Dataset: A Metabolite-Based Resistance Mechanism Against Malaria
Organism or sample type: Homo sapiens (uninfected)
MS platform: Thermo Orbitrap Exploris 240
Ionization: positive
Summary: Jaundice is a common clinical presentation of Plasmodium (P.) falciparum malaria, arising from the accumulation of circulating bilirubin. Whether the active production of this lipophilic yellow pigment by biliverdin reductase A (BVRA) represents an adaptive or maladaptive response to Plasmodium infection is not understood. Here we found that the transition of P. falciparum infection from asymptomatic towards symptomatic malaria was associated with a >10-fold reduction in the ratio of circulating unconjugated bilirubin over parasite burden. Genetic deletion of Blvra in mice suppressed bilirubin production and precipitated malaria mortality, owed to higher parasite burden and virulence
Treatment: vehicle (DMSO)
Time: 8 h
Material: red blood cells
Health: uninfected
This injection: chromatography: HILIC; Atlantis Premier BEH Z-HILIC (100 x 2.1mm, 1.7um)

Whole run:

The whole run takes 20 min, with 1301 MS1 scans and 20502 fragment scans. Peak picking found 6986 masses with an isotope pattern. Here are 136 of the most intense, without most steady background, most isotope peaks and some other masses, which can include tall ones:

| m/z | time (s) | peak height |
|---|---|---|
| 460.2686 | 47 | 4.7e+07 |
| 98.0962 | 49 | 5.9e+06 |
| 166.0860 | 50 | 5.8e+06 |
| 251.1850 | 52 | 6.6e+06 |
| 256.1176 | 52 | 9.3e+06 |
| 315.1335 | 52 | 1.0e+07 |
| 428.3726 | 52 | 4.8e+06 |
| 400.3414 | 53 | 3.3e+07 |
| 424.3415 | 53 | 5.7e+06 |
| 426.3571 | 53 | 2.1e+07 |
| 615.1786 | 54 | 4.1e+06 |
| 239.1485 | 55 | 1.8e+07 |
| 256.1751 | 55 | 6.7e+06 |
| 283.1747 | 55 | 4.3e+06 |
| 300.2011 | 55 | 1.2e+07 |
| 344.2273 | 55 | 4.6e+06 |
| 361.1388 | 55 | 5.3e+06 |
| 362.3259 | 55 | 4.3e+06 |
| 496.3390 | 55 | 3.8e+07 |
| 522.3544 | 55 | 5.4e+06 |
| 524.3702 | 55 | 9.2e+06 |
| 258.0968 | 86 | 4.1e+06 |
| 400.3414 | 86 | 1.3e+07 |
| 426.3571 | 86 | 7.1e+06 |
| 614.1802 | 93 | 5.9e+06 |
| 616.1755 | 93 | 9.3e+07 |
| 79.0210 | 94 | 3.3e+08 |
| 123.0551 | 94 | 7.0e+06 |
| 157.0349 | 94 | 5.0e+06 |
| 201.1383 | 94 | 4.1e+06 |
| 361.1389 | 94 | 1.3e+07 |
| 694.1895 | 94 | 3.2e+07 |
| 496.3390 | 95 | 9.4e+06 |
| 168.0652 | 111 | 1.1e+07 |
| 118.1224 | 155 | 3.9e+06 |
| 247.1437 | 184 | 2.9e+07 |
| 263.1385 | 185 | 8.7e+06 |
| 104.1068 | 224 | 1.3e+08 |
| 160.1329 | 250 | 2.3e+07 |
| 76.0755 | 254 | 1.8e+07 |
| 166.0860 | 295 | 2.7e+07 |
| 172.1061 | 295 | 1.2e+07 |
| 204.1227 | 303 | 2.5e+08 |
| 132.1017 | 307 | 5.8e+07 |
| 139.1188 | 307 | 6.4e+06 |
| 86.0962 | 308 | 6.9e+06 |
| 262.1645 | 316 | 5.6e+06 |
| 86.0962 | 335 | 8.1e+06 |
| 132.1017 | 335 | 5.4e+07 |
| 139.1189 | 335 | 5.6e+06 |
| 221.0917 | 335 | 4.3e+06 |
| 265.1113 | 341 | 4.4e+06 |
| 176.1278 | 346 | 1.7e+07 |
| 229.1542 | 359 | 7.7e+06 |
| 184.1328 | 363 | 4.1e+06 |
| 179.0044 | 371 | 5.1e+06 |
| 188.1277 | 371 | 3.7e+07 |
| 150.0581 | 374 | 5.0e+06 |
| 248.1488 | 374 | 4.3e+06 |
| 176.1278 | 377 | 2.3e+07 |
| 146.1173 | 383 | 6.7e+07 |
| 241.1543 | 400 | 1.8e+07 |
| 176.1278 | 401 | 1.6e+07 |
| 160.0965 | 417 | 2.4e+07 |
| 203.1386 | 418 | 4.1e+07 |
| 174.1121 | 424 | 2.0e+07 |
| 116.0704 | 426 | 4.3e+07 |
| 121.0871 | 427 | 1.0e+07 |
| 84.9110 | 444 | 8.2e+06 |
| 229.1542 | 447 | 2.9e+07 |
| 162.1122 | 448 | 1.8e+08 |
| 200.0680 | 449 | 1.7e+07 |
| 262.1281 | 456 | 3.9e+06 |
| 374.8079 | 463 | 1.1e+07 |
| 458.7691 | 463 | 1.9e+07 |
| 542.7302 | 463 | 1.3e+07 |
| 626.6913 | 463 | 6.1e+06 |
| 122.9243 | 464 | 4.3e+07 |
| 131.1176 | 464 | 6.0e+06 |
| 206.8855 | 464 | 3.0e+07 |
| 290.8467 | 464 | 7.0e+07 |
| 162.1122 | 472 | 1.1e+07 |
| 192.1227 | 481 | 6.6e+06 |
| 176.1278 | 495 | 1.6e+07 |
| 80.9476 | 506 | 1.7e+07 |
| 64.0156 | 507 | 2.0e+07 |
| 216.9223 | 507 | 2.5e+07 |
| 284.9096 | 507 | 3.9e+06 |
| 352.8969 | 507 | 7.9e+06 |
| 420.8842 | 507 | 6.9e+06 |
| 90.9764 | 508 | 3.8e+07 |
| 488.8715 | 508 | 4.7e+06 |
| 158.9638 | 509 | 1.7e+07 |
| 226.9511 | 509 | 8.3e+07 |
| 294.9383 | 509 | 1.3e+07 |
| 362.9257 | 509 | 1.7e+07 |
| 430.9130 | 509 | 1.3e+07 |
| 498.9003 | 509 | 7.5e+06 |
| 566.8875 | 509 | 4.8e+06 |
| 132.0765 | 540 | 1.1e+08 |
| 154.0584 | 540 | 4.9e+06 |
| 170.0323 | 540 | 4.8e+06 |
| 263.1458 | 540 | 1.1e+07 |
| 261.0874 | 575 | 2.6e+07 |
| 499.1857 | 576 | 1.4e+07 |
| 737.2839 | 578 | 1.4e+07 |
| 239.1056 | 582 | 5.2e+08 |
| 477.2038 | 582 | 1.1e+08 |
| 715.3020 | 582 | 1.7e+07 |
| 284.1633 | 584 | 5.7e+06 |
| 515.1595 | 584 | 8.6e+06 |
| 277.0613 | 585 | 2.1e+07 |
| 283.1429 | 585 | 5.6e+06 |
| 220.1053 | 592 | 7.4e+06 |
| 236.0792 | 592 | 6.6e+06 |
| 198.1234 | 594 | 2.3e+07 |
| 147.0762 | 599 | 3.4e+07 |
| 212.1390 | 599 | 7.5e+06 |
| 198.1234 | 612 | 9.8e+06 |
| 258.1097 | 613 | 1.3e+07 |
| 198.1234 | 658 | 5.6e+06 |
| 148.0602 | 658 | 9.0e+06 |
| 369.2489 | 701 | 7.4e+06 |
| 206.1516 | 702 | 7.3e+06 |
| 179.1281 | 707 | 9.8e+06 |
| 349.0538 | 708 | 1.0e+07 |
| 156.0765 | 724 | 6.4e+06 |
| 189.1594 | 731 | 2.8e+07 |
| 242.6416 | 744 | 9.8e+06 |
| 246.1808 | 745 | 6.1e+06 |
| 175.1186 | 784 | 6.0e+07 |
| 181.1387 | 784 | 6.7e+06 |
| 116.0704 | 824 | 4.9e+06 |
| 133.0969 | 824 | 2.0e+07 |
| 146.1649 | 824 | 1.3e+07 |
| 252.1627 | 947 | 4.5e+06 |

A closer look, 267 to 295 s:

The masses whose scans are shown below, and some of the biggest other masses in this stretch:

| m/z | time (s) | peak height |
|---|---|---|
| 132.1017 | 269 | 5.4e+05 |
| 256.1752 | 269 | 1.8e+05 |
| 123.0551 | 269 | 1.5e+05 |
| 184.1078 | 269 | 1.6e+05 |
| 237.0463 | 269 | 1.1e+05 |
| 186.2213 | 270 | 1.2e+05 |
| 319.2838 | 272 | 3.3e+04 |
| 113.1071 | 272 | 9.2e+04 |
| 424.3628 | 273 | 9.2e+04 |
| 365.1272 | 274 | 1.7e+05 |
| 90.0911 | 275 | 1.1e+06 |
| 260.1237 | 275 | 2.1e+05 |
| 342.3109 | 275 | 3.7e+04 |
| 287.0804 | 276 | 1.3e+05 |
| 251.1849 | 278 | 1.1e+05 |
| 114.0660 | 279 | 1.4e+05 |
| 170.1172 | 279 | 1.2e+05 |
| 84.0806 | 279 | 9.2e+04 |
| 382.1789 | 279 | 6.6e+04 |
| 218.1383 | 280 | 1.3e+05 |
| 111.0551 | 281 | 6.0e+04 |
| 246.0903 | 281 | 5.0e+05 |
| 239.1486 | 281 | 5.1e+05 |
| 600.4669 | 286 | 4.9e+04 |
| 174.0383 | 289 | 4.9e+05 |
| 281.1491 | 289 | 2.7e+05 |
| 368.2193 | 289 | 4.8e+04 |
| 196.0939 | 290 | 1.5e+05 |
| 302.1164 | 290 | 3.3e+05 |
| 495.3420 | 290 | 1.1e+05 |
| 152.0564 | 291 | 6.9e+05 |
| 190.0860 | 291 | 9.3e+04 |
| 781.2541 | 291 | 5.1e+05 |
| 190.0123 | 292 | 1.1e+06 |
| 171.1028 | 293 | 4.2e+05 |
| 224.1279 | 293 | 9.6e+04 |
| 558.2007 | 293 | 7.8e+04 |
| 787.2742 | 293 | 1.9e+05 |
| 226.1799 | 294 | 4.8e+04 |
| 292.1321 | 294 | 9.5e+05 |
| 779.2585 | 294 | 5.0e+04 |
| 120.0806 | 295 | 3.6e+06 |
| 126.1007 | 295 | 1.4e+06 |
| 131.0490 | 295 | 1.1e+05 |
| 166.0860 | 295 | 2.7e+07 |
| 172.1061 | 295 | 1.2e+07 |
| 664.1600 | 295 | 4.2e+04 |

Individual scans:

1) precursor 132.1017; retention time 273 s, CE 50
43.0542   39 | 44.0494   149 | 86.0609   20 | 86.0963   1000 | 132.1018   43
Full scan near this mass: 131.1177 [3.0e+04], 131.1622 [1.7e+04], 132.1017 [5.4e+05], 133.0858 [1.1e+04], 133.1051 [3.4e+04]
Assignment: Likely Leucine, CC(C)CC(N)C(=O)O or a close isomer (C6H13NO2, [M+H]+). Class: Carboxylic acids and derivatives.
Assigned peaks:
- 44.0494 C2H6N+ (loss of C4H8O2)
- 86.0963 C5H12N+ (loss of CH2O2)
- 132.1018 C6H14NO2+ precursor

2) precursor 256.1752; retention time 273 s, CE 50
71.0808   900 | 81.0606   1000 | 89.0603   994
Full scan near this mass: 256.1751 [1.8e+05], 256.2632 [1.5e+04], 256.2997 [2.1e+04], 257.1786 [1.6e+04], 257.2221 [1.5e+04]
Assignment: Ion formula C10H26NO6+; adduct and structure open. This ion alone may not settle the call.

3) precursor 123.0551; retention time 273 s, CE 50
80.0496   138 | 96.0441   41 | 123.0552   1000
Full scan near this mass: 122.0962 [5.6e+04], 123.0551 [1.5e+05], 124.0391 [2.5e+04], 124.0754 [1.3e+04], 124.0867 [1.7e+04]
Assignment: Tentatively Nicotinamide, NC(=O)c1cccnc1 or a related isomer (C6H6N2O, [M+H]+).
Possible structures for C6H6N2O [M+H]+ (probability):
- Nicotinamide, NC(=O)c1cccnc1 (0.47)
- Isonicotinamide, NC(=O)c1ccncc1 (0.08)
- other (0.45)
Assigned peaks:
- 80.0496 C5H6N+ (loss of HNCO)
- 96.0441 C5H6NO+ (loss of HCN)
- 123.0552 C6H7N2O+ precursor

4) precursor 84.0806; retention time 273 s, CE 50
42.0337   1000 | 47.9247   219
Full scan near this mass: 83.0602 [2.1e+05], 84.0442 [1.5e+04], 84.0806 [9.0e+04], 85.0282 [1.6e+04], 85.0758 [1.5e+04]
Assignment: Ion formula C5H10N+; adduct and structure open. A better scan would help confirm this.
Assigned peaks:
- 42.0337 C2H4N+ (loss of C3H6)

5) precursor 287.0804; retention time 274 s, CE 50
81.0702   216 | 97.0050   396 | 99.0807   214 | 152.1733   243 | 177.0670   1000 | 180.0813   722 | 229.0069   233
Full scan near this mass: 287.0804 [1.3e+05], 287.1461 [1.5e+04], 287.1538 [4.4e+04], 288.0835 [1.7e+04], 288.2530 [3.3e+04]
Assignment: Ion formula probably C9H21O6P2+.
Possible structures for C9H20O6P2 [M+H]+ (probability):
- CCC1(COP(C)(=O)OC)COP(C)(=O)OC1 (0.37)
- other (0.63)
Assigned peaks:
- 81.0702 C6H9+
- 97.0050 CH6O3P+ (loss of C8H15O3P)
- 99.0807 C6H11O+ (loss of C3H10O5P2)
- 177.0670 C7H14O3P+ (loss of C2H7O3P)

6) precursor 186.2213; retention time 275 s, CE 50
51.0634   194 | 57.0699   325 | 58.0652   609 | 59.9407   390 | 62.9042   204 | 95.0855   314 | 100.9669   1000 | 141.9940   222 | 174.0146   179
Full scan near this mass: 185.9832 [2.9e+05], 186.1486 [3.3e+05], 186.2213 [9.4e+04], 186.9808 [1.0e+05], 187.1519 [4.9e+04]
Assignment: Ion formula C12H28N+; adduct and structure open. A better scan would help confirm this. The spectrum may be mixed.

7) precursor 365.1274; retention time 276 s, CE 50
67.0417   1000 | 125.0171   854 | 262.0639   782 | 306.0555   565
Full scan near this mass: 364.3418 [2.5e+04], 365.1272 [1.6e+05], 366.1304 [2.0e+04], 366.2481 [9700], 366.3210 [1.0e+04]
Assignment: C16H21N4O4S+; most likely C16H20N4O4S as [M+H]+. No structure assigned.
Possible structures for C16H20N4O4S [M+H]+ (probability):
- Hydroxytorasemide, CC(C)NC(=O)NS(=O)(=O)c1cnccc1Nc1cccc(CO)c1 (0.27)
- 4'-hydroxy torasemide, Cc1cc(Nc2ccncc2S(=O)(=O)NC(=O)NC(C)C)ccc1O (0.18)
- other (0.55)
Assigned peaks:
- 125.0171 C5H5N2S+
- 262.0639 C12H12N3O2S+ (loss of C4H9NO2)

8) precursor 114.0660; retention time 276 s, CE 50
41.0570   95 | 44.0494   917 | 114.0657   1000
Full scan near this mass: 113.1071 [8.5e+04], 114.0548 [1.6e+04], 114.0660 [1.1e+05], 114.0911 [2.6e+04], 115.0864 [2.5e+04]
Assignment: C4H8N3O+; most likely C4H7N3O as [M+H]+. No structure assigned. A better scan would help confirm this.
Possible structures for C4H7N3O [M+H]+ (probability):
- Creatinine, CN1CC(=O)NC1=N (0.33)
- other (0.67)
Assigned peaks:
- 44.0494 C2H6N+ (loss of C2H2N2O)
- 114.0657 C4H8N3O+ precursor

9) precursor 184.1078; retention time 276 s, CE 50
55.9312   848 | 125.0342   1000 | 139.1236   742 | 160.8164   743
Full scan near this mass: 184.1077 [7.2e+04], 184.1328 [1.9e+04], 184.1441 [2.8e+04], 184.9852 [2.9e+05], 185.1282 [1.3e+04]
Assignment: Ion formula probably C8H14N3O2+. Much of the strong signal is not assigned to this ion. The spectrum may be mixed.

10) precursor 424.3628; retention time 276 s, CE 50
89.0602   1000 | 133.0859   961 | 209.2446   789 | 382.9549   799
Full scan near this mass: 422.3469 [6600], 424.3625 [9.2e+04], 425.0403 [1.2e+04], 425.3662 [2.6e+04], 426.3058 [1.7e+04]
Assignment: Likely Laureth-5, CCCCCCCCCCCCOCCOCCOCCOCCOCCO or a close isomer (C22H46O6, [M+NH4]+). A better scan would help confirm this.

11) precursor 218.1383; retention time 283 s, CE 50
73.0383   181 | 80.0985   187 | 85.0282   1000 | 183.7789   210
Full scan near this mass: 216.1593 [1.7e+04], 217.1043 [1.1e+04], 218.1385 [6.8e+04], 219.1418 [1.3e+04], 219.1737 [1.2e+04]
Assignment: Ion formula C10H20NO4+; adduct and structure open.
Assigned peaks:
- 85.0282 C4H5O2+ (loss of C6H15NO2)

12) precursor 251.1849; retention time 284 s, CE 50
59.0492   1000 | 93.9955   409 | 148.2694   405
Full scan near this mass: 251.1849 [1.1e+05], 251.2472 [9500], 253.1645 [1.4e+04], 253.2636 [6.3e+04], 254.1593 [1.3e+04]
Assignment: [M+H]+ of C12H26O5; best candidate, uncertain: Tetrapropylene glycol, CC(O)COC(C)COC(C)COC(C)CO. A better scan would help confirm this.
Possible structures for C12H26O5 [M+H]+ (probability):
- Tetrapropylene glycol, CC(O)COC(C)COC(C)COC(C)CO (0.66)
- CC(O)COC(C)COCC(C)OCC(C)O (0.06)
- other (0.28)
Assigned peaks:
- 59.0492 C3H7O+ (loss of C9H20O4)

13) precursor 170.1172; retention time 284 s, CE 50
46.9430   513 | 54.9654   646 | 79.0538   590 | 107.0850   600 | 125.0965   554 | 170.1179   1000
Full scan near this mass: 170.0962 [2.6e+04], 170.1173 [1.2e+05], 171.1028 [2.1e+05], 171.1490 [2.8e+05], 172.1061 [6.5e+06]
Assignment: Ion formula C9H16NO2+; adduct and structure open.
Assigned peaks:
- 79.0538 C6H7+ (loss of C3H9NO2)
- 107.0850 C8H11+ (loss of CH5NO2)
- 125.0965 C8H13O+ (loss of CH3NO)
- 170.1179 C9H16NO2+ precursor

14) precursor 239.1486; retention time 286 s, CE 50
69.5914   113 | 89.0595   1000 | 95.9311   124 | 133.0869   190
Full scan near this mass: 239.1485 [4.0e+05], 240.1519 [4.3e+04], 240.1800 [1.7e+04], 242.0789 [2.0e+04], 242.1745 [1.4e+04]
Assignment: [M+H]+ of C10H22O6; best candidate, uncertain: pentaethylene glycol, OCCOCCOCCOCCOCCO.
Possible structures for C10H22O6 [M+H]+ (probability):
- pentaethylene glycol, OCCOCCOCCOCCOCCO (0.52)
- other (0.48)
Assigned peaks:
- 89.0595 C4H9O2+ (loss of C6H14O4)

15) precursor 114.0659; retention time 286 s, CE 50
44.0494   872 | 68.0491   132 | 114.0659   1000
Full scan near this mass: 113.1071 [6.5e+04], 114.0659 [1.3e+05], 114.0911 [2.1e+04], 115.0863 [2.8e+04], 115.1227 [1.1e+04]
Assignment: C4H8N3O+; most likely C4H7N3O as [M+H]+. No structure assigned.
Possible structures for C4H7N3O [M+H]+ (probability):
- Creatinine, CN1CC(=O)NC1=N (0.41)
- other (0.59)
Assigned peaks:
- 44.0494 C2H6N+ (loss of C2H2N2O)
- 114.0659 C4H8N3O+ precursor

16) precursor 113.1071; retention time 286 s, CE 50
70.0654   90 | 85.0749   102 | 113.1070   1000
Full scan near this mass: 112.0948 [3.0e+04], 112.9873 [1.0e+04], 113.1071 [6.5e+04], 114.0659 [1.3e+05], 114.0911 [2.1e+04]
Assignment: Ion formula C6H13N2+; adduct and structure open. A better scan would help confirm this.

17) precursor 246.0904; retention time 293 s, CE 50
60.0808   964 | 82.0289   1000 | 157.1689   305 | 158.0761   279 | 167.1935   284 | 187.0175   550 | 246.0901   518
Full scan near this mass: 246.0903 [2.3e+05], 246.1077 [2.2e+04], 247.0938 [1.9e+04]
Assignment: Ion formula probably C9H16N3O3S+.
Assigned peaks:
- 60.0808 C3H10N+ (loss of C6H6N2O3S)
- 82.0289 C4H4NO+ (loss of C5H12N2O2S)
- 187.0175 C6H7N2O3S+ (loss of C3H9N)
- 246.0901 C9H16N3O3S+ precursor

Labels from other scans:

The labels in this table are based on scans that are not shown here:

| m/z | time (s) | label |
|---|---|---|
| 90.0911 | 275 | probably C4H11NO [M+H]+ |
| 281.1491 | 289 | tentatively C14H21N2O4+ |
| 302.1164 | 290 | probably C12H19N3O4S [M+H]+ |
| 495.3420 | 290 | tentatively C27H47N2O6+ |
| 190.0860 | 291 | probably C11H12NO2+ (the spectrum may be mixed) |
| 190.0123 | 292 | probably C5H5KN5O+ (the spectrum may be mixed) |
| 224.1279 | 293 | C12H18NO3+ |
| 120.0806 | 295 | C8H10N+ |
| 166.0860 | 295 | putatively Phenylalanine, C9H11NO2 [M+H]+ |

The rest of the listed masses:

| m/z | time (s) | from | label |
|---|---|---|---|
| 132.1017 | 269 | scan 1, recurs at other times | likely Leucine or an isomer, C6H13NO2 [M+H]+ (perhaps background, or a peak's tail) |
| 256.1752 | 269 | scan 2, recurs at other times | probably C10H26NO6+ (perhaps background, or a peak's tail) |
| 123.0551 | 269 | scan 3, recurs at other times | tentatively Nicotinamide or an isomer, C6H6N2O [M+H]+ (perhaps background, or a peak's tail) |
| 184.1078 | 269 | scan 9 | tentatively C8H14N3O2+ (the spectrum may be mixed) |
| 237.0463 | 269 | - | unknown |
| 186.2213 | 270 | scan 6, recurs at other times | probably C12H28N+ (the spectrum may be mixed) (perhaps background, or a peak's tail) |
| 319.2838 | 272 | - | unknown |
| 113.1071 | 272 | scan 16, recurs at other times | probably C6H13N2+ (perhaps background, or a peak's tail) |
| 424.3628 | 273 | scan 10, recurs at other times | likely Laureth-5 or an isomer, C22H46O6 [M+NH4]+, usually a lab contaminant (perhaps background, or a peak's tail) |
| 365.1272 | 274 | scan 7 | probably C16H20N4O4S [M+H]+ |
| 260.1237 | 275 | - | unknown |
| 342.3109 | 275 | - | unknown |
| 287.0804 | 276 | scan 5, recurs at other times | tentatively C9H21O6P2+ (perhaps background, or a peak's tail) |
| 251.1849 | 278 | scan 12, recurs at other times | tentatively Tetrapropylene glycol, C12H26O5 [M+H]+, usually a lab contaminant (perhaps background, or a peak's tail) |
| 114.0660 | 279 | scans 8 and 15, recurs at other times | probably C4H7N3O [M+H]+ (perhaps background, or a peak's tail) |
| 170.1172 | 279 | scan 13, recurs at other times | C9H16NO2+ (perhaps background, or a peak's tail) |
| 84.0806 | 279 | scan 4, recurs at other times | probably C5H10N+ (perhaps background, or a peak's tail) |
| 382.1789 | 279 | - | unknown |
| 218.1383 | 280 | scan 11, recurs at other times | C10H20NO4+ (perhaps background, or a peak's tail) |
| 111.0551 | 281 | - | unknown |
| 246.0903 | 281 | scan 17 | tentatively C9H16N3O3S+ |
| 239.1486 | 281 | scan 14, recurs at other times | tentatively pentaethylene glycol, C10H22O6 [M+H]+, usually a lab contaminant (perhaps background, or a peak's tail) |
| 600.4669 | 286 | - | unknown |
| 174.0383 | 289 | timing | probably [M+Na]+ of the molecule that gives 190.0123 (C5H5N5O) |
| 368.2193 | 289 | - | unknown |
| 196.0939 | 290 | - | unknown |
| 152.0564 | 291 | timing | probably [M+H]+ of the molecule that gives 190.0123 (C5H5N5O) |
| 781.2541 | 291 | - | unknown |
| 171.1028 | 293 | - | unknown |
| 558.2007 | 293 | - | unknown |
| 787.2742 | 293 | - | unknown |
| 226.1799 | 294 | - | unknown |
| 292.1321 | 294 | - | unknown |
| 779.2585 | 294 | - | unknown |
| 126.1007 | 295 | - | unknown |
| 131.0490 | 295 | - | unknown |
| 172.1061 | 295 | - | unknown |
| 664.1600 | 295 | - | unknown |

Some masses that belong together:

- At 292 s, 3 masses probably come from one molecule, C5H5N5O: 190.0123 [M+K]+, 152.0564 [M+H]+ and 174.0383 [M+Na]+.